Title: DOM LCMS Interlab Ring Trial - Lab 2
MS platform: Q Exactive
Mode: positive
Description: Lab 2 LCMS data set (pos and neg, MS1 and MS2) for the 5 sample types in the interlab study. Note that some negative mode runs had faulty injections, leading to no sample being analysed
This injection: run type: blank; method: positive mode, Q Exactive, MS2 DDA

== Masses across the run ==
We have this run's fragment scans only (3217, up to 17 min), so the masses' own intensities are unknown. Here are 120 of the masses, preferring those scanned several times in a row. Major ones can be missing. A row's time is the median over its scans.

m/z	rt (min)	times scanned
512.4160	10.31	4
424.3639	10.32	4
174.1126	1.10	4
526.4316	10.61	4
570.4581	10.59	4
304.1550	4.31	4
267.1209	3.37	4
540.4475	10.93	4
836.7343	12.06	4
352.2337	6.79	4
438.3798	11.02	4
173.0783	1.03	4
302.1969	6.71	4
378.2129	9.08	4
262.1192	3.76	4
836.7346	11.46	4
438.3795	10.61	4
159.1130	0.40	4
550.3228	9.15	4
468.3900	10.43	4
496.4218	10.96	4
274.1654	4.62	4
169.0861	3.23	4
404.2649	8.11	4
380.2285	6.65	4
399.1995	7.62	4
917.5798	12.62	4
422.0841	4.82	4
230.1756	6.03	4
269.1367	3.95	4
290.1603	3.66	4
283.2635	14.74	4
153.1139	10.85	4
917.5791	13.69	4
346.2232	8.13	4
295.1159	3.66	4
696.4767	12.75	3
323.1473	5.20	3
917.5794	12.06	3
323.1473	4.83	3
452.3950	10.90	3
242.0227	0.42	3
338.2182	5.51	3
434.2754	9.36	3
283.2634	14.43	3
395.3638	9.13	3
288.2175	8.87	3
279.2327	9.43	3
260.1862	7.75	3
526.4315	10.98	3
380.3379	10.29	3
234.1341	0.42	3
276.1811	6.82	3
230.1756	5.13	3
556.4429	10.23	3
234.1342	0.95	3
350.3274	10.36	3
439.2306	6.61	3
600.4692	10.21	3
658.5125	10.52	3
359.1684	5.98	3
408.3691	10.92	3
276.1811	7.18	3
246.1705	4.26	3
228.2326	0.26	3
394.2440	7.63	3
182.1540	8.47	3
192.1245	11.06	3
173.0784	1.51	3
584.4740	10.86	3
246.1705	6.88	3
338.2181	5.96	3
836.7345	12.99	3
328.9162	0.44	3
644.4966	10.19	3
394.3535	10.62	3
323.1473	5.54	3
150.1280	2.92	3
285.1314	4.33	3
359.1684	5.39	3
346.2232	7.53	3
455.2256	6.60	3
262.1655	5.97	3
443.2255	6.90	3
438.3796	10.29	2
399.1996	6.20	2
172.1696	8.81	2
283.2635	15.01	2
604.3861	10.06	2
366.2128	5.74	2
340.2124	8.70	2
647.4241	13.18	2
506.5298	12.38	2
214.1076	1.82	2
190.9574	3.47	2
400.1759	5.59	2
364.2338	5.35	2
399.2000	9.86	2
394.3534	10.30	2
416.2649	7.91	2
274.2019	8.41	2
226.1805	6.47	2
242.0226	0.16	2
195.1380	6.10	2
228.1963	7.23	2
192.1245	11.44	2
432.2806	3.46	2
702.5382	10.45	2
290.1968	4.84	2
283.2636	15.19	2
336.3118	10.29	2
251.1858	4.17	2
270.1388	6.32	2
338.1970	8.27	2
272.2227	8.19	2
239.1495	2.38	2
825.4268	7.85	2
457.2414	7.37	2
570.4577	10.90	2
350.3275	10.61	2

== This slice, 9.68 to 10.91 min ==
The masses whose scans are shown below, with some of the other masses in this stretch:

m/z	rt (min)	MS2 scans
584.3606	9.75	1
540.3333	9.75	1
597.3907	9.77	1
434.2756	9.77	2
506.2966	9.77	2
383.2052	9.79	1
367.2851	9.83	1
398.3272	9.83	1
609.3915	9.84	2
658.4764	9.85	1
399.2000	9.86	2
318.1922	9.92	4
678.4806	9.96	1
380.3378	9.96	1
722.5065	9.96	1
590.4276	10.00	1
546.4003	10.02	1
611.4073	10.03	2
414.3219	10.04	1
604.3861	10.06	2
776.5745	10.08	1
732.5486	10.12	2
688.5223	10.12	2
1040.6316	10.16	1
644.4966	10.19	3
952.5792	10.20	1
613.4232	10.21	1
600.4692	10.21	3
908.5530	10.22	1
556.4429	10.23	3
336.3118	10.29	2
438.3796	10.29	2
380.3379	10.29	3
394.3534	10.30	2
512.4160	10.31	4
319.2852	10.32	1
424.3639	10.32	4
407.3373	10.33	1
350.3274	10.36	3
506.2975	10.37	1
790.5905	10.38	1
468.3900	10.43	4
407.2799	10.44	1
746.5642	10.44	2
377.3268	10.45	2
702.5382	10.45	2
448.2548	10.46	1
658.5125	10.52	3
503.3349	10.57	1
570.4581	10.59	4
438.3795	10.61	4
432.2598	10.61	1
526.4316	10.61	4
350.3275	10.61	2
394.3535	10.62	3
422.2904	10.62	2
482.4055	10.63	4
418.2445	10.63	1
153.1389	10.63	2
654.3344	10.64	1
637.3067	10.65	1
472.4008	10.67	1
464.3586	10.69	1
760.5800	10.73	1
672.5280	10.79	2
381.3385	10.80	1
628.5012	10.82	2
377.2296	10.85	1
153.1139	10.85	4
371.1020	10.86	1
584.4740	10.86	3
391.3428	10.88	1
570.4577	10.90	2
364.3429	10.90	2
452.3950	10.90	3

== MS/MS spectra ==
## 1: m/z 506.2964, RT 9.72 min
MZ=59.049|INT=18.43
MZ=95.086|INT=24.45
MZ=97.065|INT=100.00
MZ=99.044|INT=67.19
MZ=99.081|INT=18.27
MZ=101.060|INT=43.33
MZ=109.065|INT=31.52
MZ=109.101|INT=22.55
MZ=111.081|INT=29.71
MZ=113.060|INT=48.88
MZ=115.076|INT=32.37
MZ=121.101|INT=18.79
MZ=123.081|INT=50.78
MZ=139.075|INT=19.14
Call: Ranked ion formulas (unconfirmed): C24H44NO10+ 0.83; C28H44NO5S+ 0.12. The first would be C24H40O10 as [M+NH4]+. Assuming C24H44NO10+: assigned ions: 113.060 C6H9O2+, 101.060 C5H9O2+, 99.044 C5H7O2+, 97.065 C6H9O+.

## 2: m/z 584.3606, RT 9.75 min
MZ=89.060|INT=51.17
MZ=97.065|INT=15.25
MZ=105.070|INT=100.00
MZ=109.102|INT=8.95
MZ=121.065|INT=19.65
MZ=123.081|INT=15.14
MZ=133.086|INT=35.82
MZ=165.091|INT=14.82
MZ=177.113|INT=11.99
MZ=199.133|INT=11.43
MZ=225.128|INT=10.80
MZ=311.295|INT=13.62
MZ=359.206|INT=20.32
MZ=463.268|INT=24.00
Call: Ranked ion formulas (unconfirmed): C34H50NO7+ 0.49; C31H54NO7S+ 0.11. Fragments with one fitting formula: 121.065 C8H9O+, 109.102 C8H13+, 105.070 C8H9+, 97.065 C6H9O+, 89.060 C4H9O2+.

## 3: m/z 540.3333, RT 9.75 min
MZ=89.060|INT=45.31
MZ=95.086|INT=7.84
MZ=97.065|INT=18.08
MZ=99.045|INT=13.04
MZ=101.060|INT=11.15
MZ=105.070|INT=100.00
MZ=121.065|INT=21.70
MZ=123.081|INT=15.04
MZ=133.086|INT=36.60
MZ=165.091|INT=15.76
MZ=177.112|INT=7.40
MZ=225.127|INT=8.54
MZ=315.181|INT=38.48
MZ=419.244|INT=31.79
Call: Fragments with one fitting formula: 133.086 C6H13O3+, 121.065 C8H9O+, 105.070 C8H9+, 97.065 C6H9O+, 89.060 C4H9O2+.

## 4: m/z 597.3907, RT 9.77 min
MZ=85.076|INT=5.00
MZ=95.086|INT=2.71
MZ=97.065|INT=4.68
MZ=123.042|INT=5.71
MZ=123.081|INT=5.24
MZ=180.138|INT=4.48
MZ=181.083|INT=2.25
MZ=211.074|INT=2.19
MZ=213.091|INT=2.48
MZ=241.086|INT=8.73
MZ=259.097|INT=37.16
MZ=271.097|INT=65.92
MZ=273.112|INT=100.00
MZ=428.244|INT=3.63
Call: Assigned ions: 273.112 C16H17O4+, 271.097 C16H15O4+. C35H53N2O6+; most likely C35H52N2O6 as [M+H]+. No structure assigned. Estimated probability 0.91.
Candidates for C35H52N2O6 [M+H]+, with the chance of each:
  COc1cc(CNC(=O)CCCCC=CC(C)C)cc(-c2cc(CNC(=O)CCCCCC(C)C)cc(OC)c2O)c1O (in silico) (0.23)
  something else (0.77)

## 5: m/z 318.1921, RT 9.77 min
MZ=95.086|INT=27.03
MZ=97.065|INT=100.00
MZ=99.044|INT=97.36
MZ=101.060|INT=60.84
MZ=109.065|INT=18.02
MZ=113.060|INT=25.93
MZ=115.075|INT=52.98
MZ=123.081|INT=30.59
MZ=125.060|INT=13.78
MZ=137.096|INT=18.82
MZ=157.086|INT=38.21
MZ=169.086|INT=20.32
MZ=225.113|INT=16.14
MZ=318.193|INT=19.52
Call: Peaks explained: 115.075 C6H11O2+, 101.060 C5H9O2+, 99.044 C5H7O2+, 97.065 C6H9O+. C15H28NO6+; most likely C15H24O6 as [M+NH4]+. No structure assigned. Estimated probability 0.87.

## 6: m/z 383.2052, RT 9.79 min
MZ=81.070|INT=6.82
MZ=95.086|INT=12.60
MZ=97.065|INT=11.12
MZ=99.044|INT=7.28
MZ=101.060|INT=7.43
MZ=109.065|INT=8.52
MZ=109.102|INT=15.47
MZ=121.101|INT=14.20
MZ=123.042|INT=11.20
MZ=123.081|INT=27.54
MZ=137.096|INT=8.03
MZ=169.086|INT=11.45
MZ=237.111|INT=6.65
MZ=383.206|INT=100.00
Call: Fragments with one fitting formula: 109.102 C8H13+, 109.065 C7H9O+, 101.060 C5H9O2+, 97.065 C6H9O+, 95.086 C7H11+.

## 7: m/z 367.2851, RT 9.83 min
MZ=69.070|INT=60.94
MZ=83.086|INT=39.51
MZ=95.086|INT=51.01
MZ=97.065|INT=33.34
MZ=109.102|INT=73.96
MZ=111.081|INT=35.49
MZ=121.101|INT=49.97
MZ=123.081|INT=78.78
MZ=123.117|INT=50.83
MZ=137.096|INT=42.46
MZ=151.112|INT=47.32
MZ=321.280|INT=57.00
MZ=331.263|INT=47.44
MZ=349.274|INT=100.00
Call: Assigned ions: 349.274 C22H37O3+, 321.280 C21H37O2+, 109.102 C8H13+, 69.070 C5H9+. Composition C22H39O4+; not identified further. Estimated probability 0.98.

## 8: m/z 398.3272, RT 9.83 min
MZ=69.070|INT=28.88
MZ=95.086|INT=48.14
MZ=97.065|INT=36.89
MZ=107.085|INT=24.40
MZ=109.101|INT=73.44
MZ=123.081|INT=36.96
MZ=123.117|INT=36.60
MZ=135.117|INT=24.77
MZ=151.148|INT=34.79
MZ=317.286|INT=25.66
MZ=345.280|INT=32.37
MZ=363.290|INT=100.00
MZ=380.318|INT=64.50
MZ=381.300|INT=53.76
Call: Peaks explained: 381.300 C23H41O4+, 380.318 C23H42NO3+, 363.290 C23H39O3+, 109.101 C8H13+. Composition C23H44NO4+; not identified further. Estimated probability 0.99.

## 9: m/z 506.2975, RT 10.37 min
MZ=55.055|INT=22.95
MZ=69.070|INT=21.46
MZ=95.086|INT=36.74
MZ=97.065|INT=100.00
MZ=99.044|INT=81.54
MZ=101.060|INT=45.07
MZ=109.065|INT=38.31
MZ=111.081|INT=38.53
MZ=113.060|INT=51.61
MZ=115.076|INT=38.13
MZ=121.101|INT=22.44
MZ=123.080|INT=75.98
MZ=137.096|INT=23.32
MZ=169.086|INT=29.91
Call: Ranked ion formulas (unconfirmed): C24H44NO10+ 0.77; C25H48NO5S2+ 0.11. The first would be C24H40O10 as [M+NH4]+. Assuming C24H44NO10+: assigned product ions: 99.044 C5H7O2+, 97.065 C6H9O+.

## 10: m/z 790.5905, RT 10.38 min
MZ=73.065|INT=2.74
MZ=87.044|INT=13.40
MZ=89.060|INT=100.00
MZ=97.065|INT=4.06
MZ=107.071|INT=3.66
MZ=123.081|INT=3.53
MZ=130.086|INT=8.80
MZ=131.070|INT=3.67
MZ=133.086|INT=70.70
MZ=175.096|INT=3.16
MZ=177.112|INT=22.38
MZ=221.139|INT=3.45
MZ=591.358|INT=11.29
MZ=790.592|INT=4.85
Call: Fragment formulas: 133.086 C6H13O3+, 89.060 C4H9O2+. C39H84NO14+; most likely C39H80O14 as [M+NH4]+. No structure assigned. Estimated probability 0.75. Likely class: Organooxygen compounds.

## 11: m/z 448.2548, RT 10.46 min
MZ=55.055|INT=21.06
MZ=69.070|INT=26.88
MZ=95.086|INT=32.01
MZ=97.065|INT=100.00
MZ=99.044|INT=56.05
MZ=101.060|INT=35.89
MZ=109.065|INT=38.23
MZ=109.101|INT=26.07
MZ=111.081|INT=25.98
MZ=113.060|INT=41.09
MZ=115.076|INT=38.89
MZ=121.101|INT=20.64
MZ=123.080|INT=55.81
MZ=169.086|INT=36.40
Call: Tentative composition C21H38NO9+. Another ion of the same compound would help confirm this. Estimated probability 0.82.

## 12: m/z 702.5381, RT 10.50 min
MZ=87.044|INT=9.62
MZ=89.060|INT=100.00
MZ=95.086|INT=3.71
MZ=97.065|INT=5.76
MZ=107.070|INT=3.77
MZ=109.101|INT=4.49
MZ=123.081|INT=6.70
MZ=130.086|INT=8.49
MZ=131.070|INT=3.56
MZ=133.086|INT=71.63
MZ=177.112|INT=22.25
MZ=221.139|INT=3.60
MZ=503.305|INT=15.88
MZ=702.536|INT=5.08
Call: Fragment formulas: 503.305 C22H47O12+, 177.112 C8H17O4+, 133.086 C6H13O3+, 97.065 C6H9O+, 89.060 C4H9O2+, 87.044 C4H7O2+. C35H76NO12+; most likely C35H72O12 as [M+NH4]+. No structure assigned. Estimated probability 0.83. Likely class: Organooxygen compounds.
Candidates for C35H72O12 [M+NH4]+, with the chance of each:
  CCCCCCCCCCCCCOCCOCCOCCOCCOCCOCCOCCOCCOCCOCCOCCO (0.46)
  CC(C)CCCCCCCCCCOCCOCCOCCOCCOCCOCCOCCOCCOCCOCCOCCO (0.04)
  something else (0.50)

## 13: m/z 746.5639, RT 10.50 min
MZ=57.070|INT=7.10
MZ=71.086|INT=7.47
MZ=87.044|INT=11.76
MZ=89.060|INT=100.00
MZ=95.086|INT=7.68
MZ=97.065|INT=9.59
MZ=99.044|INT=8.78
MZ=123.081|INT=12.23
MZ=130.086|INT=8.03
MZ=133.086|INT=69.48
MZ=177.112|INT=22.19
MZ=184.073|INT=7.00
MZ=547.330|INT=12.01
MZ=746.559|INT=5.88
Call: Assigned ions: 133.086 C6H13O3+, 89.060 C4H9O2+. C37H80NO13+; most likely C37H76O13 as [M+NH4]+. No structure assigned. Estimated probability 0.75.
Candidates for C37H76O13 [M+NH4]+, with the chance of each:
  CCCCCCCCCCCCCOCCOCCOCCOCCOCCOCCOCCOCCOCCOCCOCCOCCO (0.20)
  something else (0.80)

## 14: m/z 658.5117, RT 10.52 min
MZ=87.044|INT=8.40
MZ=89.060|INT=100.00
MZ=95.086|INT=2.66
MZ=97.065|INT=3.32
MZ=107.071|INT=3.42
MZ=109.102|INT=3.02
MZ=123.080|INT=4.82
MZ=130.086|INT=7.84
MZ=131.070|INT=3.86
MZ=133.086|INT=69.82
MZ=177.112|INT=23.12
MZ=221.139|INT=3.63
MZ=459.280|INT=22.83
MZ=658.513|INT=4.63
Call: C33H72NO11+; most likely C33H68O11 as [M+NH4]+. No structure assigned. Estimated probability 0.76. Likely class: Organooxygen compounds.
Candidates for C33H68O11 [M+NH4]+, with the chance of each:
  C13-Alcohol-10-ethoxylate, CCCCCCCCCCCCCOCCOCCOCCOCCOCCOCCOCCOCCOCCOCCO (0.23)
  CCCCCCCCCCCC(C)OCCOCCOCCOCCOCCOCCOCCOCCOCCOCCO (0.20)
  CC(C)CCCCCCCCCCOCCOCCOCCOCCOCCOCCOCCOCCOCCOCCO (0.05)
  something else (0.52)

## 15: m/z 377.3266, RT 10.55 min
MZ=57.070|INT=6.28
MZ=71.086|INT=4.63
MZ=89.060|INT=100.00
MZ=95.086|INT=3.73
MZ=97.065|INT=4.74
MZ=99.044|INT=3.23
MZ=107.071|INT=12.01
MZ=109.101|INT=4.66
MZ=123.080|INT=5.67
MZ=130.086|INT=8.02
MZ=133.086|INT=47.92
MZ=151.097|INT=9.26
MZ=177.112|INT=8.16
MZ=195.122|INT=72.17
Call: Fragments: 195.122 C8H19O5+, 151.097 C6H15O4+, 107.071 C4H11O3+, 57.070 C4H9+. [M+H]+ of C21H44O5; a weak lead is 2-[2-[2-(2-tridecoxyethoxy)ethoxy]ethoxy]ethanol, CCCCCCCCCCCCCOCCOCCOCCOCCO or something close to it. Estimated probability 0.60. Likely class: Organooxygen compounds.

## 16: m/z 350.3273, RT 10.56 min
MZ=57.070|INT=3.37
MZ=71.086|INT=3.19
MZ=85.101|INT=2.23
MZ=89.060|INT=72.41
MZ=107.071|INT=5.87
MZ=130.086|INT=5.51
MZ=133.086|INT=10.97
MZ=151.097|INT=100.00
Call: Fragment formulas: 151.097 C6H15O4+, 107.071 C4H11O3+. [M+NH4]+ of C19H40O4; a weak lead is 2-[2-(2-tridecoxyethoxy)ethoxy]ethanol, CCCCCCCCCCCCCOCCOCCOCCO or something close to it. Estimated probability 0.50. Likely class: Organooxygen compounds.

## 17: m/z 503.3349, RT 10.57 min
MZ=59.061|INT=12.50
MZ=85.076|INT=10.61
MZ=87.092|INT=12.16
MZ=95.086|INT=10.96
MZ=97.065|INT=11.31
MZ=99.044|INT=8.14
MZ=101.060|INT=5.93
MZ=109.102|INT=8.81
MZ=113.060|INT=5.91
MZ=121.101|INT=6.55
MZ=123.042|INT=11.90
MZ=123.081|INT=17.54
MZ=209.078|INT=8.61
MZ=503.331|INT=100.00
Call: Ranked ion formulas (unconfirmed): C26H43N6O4+ 0.10. Fragments with one fitting formula: 97.065 C6H9O+, 95.086 C7H11+, 87.092 C4H11N2+, 85.076 C4H9N2+, 59.061 C2H7N2+.

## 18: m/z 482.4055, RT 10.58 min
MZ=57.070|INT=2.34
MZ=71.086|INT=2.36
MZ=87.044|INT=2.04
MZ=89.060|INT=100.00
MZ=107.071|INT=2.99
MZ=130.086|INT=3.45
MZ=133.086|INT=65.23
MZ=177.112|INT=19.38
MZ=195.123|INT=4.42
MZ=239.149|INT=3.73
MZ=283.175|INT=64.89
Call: Fragment formulas: 283.175 C12H27O7+, 195.123 C8H19O5+. C25H56NO7+; most likely C25H52O7 as [M+NH4]+. No structure assigned. Estimated probability 0.89. Likely class: Organooxygen compounds.
Candidates for C25H52O7 [M+NH4]+, with the chance of each:
  CCCCCCCCCCCCCOCCOCCOCCOCCOCCOCCO (0.27)
  CCCCCCCCCCCC(C)OCCOCCOCCOCCOCCOCCO (in silico) (0.08)
  something else (0.65)

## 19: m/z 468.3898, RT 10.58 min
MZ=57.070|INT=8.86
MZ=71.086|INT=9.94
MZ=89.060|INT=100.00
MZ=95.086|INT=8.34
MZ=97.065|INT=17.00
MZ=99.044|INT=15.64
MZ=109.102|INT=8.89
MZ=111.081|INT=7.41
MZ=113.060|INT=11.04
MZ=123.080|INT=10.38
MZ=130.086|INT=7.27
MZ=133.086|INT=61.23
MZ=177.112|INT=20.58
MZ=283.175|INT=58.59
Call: Peaks explained: 283.175 C12H27O7+, 113.060 C6H9O2+, 99.044 C5H7O2+, 97.065 C6H9O+. C24H54NO7+; most likely C24H50O7 as [M+NH4]+. No structure assigned. Estimated probability 0.78. Likely class: Organooxygen compounds.
Candidates for C24H50O7 [M+NH4]+, with the chance of each:
  Hexaethylene glycol monododecyl ether, CCCCCCCCCCCCOCCOCCOCCOCCOCCOCCO (0.38)
  CCCCCCCCCCC(C)OCCOCCOCCOCCOCCOCCO (in silico) (0.05)
  something else (0.57)

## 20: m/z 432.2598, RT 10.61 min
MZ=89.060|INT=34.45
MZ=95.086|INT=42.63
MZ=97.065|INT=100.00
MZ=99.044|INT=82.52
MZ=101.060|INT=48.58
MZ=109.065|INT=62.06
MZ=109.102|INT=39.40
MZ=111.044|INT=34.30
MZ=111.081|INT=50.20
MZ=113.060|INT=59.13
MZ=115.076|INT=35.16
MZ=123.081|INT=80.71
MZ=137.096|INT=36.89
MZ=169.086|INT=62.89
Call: Fragments: 99.044 C5H7O2+, 97.065 C6H9O+. C21H38NO8+; most likely C21H34O8 as [M+NH4]+. No structure assigned. Estimated probability 0.79.

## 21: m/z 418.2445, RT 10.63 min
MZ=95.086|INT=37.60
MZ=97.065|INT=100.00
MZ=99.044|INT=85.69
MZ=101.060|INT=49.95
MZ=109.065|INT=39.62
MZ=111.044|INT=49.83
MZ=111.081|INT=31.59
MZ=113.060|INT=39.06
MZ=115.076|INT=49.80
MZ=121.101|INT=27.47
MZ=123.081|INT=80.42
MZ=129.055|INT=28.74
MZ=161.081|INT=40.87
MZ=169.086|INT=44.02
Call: Tentative composition C20H36NO8+. Estimated probability 0.80.

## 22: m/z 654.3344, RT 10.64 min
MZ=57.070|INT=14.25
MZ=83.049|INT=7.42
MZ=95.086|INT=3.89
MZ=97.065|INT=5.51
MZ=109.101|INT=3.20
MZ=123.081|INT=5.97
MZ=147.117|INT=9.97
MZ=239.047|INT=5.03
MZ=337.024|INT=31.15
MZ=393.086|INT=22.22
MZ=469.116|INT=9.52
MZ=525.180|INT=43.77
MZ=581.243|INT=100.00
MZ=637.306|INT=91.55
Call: Assigned product ions: 637.306 C33H51O8P2+, 581.243 C29H43O8P2+, 525.180 C25H35O8P2+, 393.086 C15H23O8P2+, 337.024 C11H15O8P2+, 57.070 C4H9+. [M+NH4]+ of C33H50O8P2; best candidate, uncertain: CC(C)(C)c1ccc(OP2(=O)OCC3(CO2)COP(=O)(Oc2ccc(C(C)(C)C)cc2C(C)(C)C)OC3)c(C(C)(C)C)c1. Estimated probability 0.65. Likely class: Organic phosphoric acids and derivatives.
Candidates for C33H50O8P2 [M+NH4]+, with the chance of each:
  CC(C)(C)c1ccc(OP2(=O)OCC3(CO2)COP(=O)(Oc2ccc(C(C)(C)C)cc2C(C)(C)C)OC3)c(C(C)(C)C)c1 (0.65)
  something else (0.35)

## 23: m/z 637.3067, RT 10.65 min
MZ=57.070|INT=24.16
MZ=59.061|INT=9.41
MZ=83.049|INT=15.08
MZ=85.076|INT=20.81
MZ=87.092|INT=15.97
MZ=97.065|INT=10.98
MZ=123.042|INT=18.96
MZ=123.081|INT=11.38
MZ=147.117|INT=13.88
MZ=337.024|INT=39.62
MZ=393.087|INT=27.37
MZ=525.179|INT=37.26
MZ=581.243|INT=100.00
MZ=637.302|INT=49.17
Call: Comes out with scan 22, and together they fit one molecule, C33H50O8P2, as [M+NH4]+ there and [M+H]+ here. Peaks explained: 581.243 C29H43O8P2+, 525.179 C25H35O8P2+, 393.087 C15H23O8P2+, 337.024 C11H15O8P2+. [M+H]+ of C33H50O8P2; best candidate, uncertain: CC(C)(C)c1ccc(OP2(=O)OCC3(CO2)COP(=O)(Oc2ccc(C(C)(C)C)cc2C(C)(C)C)OC3)c(C(C)(C)C)c1. Estimated probability 0.59.
Candidates for C33H50O8P2 [M+H]+, with the chance of each:
  CC(C)(C)c1ccc(OP2(=O)OCC3(CO2)COP(=O)(Oc2ccc(C(C)(C)C)cc2C(C)(C)C)OC3)c(C(C)(C)C)c1 (0.59)
  something else (0.41)

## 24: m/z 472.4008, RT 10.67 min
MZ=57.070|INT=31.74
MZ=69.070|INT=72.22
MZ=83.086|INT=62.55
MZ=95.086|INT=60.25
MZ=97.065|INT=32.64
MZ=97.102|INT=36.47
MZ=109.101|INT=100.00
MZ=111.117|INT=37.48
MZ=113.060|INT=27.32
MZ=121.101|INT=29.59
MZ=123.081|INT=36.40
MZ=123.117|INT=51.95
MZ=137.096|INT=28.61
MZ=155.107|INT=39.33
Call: Tentative composition C27H54NO5+. The call may need more than this one scan. Estimated probability 0.53.

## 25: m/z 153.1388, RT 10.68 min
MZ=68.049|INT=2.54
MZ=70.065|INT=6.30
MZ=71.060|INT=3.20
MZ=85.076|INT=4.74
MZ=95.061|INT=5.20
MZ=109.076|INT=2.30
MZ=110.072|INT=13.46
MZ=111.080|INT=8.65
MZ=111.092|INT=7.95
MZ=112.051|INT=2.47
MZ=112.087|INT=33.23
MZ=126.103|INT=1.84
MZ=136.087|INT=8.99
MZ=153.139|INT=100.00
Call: Tentative composition C9H17N2+.

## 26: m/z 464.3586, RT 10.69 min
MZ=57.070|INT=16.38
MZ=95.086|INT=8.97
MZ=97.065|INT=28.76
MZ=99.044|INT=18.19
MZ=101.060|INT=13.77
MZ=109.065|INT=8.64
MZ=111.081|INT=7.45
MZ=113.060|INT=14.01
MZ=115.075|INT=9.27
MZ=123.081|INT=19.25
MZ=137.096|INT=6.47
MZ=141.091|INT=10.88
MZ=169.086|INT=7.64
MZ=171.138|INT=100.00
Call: Fragment formulas: 171.138 C10H19O2+, 113.060 C6H9O2+, 101.060 C5H9O2+, 99.044 C5H7O2+, 97.065 C6H9O+, 57.070 C4H9+. [M+NH4]+ of C24H46O7; a weak lead is Tetraethylene glycol di(2-ethylhexanoate), CCCCC(CC)C(=O)OCCOCCOCCOCCOC(=O)C(CC)CCCC or something close to it. Estimated probability 0.61. Likely class: Fatty Acyls.
Candidates for C24H46O7 [M+NH4]+, with the chance of each:
  Tetraethylene glycol di(2-ethylhexanoate), CCCCC(CC)C(=O)OCCOCCOCCOCCOC(=O)C(CC)CCCC (0.43)
  something else (0.57)

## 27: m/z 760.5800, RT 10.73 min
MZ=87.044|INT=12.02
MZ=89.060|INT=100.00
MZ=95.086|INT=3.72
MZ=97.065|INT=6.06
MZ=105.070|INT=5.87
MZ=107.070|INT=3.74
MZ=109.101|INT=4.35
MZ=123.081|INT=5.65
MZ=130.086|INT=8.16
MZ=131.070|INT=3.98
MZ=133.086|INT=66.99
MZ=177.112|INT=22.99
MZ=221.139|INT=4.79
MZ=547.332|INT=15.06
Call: Assigned product ions: 177.112 C8H17O4+, 133.086 C6H13O3+, 89.060 C4H9O2+. C38H82NO13+; most likely C38H78O13 as [M+NH4]+. No structure assigned. Estimated probability 0.78. Likely class: Organooxygen compounds.
Candidates for C38H78O13 [M+NH4]+, with the chance of each:
  CCCCCCCCCCCCCCOCCOCCOCCOCCOCCOCCOCCOCCOCCOCCOCCOCCO (0.36)
  CCCCCCCCCCCCC(C)OCCOCCOCCOCCOCCOCCOCCOCCOCCOCCOCCOCCO (in silico) (0.03)
  something else (0.61)

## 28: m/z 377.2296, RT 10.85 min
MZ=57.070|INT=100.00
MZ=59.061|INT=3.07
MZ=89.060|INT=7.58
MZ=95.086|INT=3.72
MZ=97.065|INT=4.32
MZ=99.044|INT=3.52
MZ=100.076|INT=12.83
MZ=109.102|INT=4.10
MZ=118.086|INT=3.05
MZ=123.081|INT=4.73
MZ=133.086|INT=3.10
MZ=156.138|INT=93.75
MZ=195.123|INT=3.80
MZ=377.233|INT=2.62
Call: Tentative composition C17H33N2O7+. Another ion of the same compound would help confirm this. Estimated probability 0.55.

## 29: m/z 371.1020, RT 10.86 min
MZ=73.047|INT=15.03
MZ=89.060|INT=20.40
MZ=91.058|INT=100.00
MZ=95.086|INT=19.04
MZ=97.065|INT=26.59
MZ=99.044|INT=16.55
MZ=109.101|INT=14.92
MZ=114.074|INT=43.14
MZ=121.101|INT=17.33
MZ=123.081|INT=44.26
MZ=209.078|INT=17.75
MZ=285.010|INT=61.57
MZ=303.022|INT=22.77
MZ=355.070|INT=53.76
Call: Fragments with one fitting formula: 109.101 C8H13+, 99.044 C5H7O2+, 97.065 C6H9O+, 95.086 C7H11+, 89.060 C4H9O2+.

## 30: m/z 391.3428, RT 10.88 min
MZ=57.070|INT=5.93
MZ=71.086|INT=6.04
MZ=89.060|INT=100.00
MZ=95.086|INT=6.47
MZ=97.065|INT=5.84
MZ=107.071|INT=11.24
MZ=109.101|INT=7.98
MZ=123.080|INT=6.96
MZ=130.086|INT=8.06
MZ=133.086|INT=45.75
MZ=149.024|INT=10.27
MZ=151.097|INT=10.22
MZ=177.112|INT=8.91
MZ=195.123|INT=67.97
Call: Fragment formulas: 195.123 C8H19O5+, 107.071 C4H11O3+. [M+H]+ of C22H46O5; a weak lead is 2-[2-[2-(2-tetradecoxyethoxy)ethoxy]ethoxy]ethanol, CCCCCCCCCCCCCCOCCOCCOCCOCCO or something close to it. Estimated probability 0.69. Likely class: Organooxygen compounds.

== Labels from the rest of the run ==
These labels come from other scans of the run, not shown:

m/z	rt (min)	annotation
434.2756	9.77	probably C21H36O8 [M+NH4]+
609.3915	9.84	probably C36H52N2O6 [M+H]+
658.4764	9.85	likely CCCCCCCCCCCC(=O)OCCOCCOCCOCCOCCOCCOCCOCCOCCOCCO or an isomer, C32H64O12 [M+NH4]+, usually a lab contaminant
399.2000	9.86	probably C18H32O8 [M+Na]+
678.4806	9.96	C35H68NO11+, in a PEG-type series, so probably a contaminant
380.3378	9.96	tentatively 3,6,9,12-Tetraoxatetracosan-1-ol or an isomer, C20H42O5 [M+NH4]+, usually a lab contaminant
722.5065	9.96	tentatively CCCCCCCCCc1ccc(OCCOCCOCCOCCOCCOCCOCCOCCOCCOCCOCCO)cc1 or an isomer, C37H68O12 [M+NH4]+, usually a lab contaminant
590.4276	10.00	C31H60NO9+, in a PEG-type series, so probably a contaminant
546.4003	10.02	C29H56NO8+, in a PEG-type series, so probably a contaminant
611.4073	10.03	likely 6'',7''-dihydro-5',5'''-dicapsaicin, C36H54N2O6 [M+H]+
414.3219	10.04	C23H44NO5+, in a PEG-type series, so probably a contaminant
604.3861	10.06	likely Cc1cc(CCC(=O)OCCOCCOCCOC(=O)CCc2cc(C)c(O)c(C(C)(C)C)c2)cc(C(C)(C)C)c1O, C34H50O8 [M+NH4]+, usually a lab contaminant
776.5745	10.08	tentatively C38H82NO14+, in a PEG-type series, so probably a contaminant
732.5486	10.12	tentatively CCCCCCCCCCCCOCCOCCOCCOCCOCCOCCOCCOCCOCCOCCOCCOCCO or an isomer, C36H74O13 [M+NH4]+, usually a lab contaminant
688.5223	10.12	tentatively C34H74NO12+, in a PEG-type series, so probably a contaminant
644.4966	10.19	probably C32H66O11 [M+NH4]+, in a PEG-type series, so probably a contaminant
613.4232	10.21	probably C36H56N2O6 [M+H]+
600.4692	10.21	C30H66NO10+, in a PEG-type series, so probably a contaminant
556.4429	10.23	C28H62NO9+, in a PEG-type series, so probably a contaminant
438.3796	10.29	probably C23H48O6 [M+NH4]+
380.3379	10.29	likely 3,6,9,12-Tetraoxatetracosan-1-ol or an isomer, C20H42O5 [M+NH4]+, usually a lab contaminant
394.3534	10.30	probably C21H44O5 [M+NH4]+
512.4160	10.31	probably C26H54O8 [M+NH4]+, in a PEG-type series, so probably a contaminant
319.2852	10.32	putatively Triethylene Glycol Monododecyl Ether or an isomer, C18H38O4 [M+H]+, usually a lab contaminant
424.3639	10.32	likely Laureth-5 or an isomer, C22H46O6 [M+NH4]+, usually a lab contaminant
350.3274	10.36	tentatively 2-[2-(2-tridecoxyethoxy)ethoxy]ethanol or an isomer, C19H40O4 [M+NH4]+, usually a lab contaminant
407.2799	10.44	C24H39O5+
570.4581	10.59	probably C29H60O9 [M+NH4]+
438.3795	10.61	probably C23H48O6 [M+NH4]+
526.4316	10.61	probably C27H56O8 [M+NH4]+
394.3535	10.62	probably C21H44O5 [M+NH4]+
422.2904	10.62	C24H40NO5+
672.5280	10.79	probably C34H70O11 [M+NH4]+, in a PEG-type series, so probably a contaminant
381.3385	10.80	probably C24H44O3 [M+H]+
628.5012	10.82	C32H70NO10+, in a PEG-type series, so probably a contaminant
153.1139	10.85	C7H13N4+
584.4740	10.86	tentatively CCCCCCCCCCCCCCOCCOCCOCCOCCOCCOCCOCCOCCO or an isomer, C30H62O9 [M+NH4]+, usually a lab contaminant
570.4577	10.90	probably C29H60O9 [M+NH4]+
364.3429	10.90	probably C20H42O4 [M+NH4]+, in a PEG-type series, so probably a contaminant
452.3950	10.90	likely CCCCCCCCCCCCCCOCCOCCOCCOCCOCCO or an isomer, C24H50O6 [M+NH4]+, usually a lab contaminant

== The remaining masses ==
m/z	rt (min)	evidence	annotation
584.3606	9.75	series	likely an ethoxylated polymer, one of a series 44.026 Da apart in neutral mass
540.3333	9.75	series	likely an ethoxylated polymer, one of a series 44.026 Da apart in neutral mass
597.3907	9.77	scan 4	probably C35H52N2O6 [M+H]+
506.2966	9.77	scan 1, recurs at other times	unknown (perhaps background, or a peak's tail)
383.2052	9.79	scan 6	unknown
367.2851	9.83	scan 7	C22H39O4+
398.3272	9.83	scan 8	C23H44NO4+
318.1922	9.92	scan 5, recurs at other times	probably C15H24O6 [M+NH4]+ (perhaps background, or a peak's tail)
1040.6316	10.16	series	likely an ethoxylated polymer, one of a series 44.026 Da apart in neutral mass
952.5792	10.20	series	likely an ethoxylated polymer, one of a series 44.026 Da apart in neutral mass
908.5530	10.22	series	likely an ethoxylated polymer, one of a series 44.026 Da apart in neutral mass
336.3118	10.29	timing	probably [M+NH4]+ of the molecule that gives 319.2852 (putatively Triethylene Glycol Monododecyl Ether or an isomer), usually a lab contaminant
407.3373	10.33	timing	probably [M+H]+ of the molecule that gives 424.3639 (likely Laureth-5 or an isomer), usually a lab contaminant
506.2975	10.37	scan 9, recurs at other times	unknown (perhaps background, or a peak's tail)
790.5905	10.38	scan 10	probably C39H80O14 [M+NH4]+
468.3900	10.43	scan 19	probably C24H50O7 [M+NH4]+, in a PEG-type series, so probably a contaminant
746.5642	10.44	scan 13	probably C37H76O13 [M+NH4]+
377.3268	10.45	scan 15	tentatively 2-[2-[2-(2-tridecoxyethoxy)ethoxy]ethoxy]ethanol or an isomer, C21H44O5 [M+H]+, usually a lab contaminant
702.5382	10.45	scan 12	probably C35H72O12 [M+NH4]+
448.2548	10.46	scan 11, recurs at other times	tentatively C21H38NO9+ (perhaps background, or a peak's tail)
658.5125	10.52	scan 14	probably C33H68O11 [M+NH4]+
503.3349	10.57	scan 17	unknown
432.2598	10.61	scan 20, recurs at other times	probably C21H34O8 [M+NH4]+ (perhaps background, or a peak's tail)
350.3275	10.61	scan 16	tentatively 2-[2-(2-tridecoxyethoxy)ethoxy]ethanol or an isomer, C19H40O4 [M+NH4]+, usually a lab contaminant
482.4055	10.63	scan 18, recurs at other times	probably C25H52O7 [M+NH4]+ (perhaps background, or a peak's tail)
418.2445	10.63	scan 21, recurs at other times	tentatively C20H36NO8+ (perhaps background, or a peak's tail)
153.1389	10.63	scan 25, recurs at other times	tentatively C9H17N2+ (perhaps background, or a peak's tail)
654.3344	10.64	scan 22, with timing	probably [M+NH4]+ of the molecule that gives 637.3067 (C33H50O8P2), usually a lab contaminant
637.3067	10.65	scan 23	tentatively CC(C)(C)c1ccc(OP2(=O)OCC3(CO2)COP(=O)(Oc2ccc(C(C)(C)C)cc2C(C)(C)C)OC3)c(C(C)(C)C)c1, C33H50O8P2 [M+H]+, usually a lab contaminant
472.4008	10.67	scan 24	tentatively C27H54NO5+
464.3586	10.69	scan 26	tentatively Tetraethylene glycol di(2-ethylhexanoate) or an isomer, C24H46O7 [M+NH4]+, usually a lab contaminant
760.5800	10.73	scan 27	probably C38H78O13 [M+NH4]+, in a PEG-type series, so probably a contaminant
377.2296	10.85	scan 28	tentatively C17H33N2O7+
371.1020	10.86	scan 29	unknown
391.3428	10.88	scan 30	tentatively 2-[2-[2-(2-tetradecoxyethoxy)ethoxy]ethoxy]ethanol or an isomer, C22H46O5 [M+H]+, usually a lab contaminant

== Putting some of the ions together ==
- At 10.32 min, 2 masses probably come from one molecule, putatively Triethylene Glycol Monododecyl Ether or an isomer (C18H38O4), usually a lab contaminant: 319.2852 [M+H]+ and 336.3118 [M+NH4]+.
- At 10.32 min, 2 masses probably come from one molecule, likely Laureth-5 or an isomer (C22H46O6), usually a lab contaminant: 424.3639 [M+NH4]+ and 407.3373 [M+H]+.
- At 10.65 min, 2 masses probably come from one molecule, tentatively CC(C)(C)c1ccc(OP2(=O)OCC3(CO2)COP(=O)(Oc2ccc(C(C)(C)C)cc2C(C)(C)C)OC3)c(C(C)(C)C)c1 (C33H50O8P2), usually a lab contaminant: 637.3067 [M+H]+ and 654.3344 [M+NH4]+.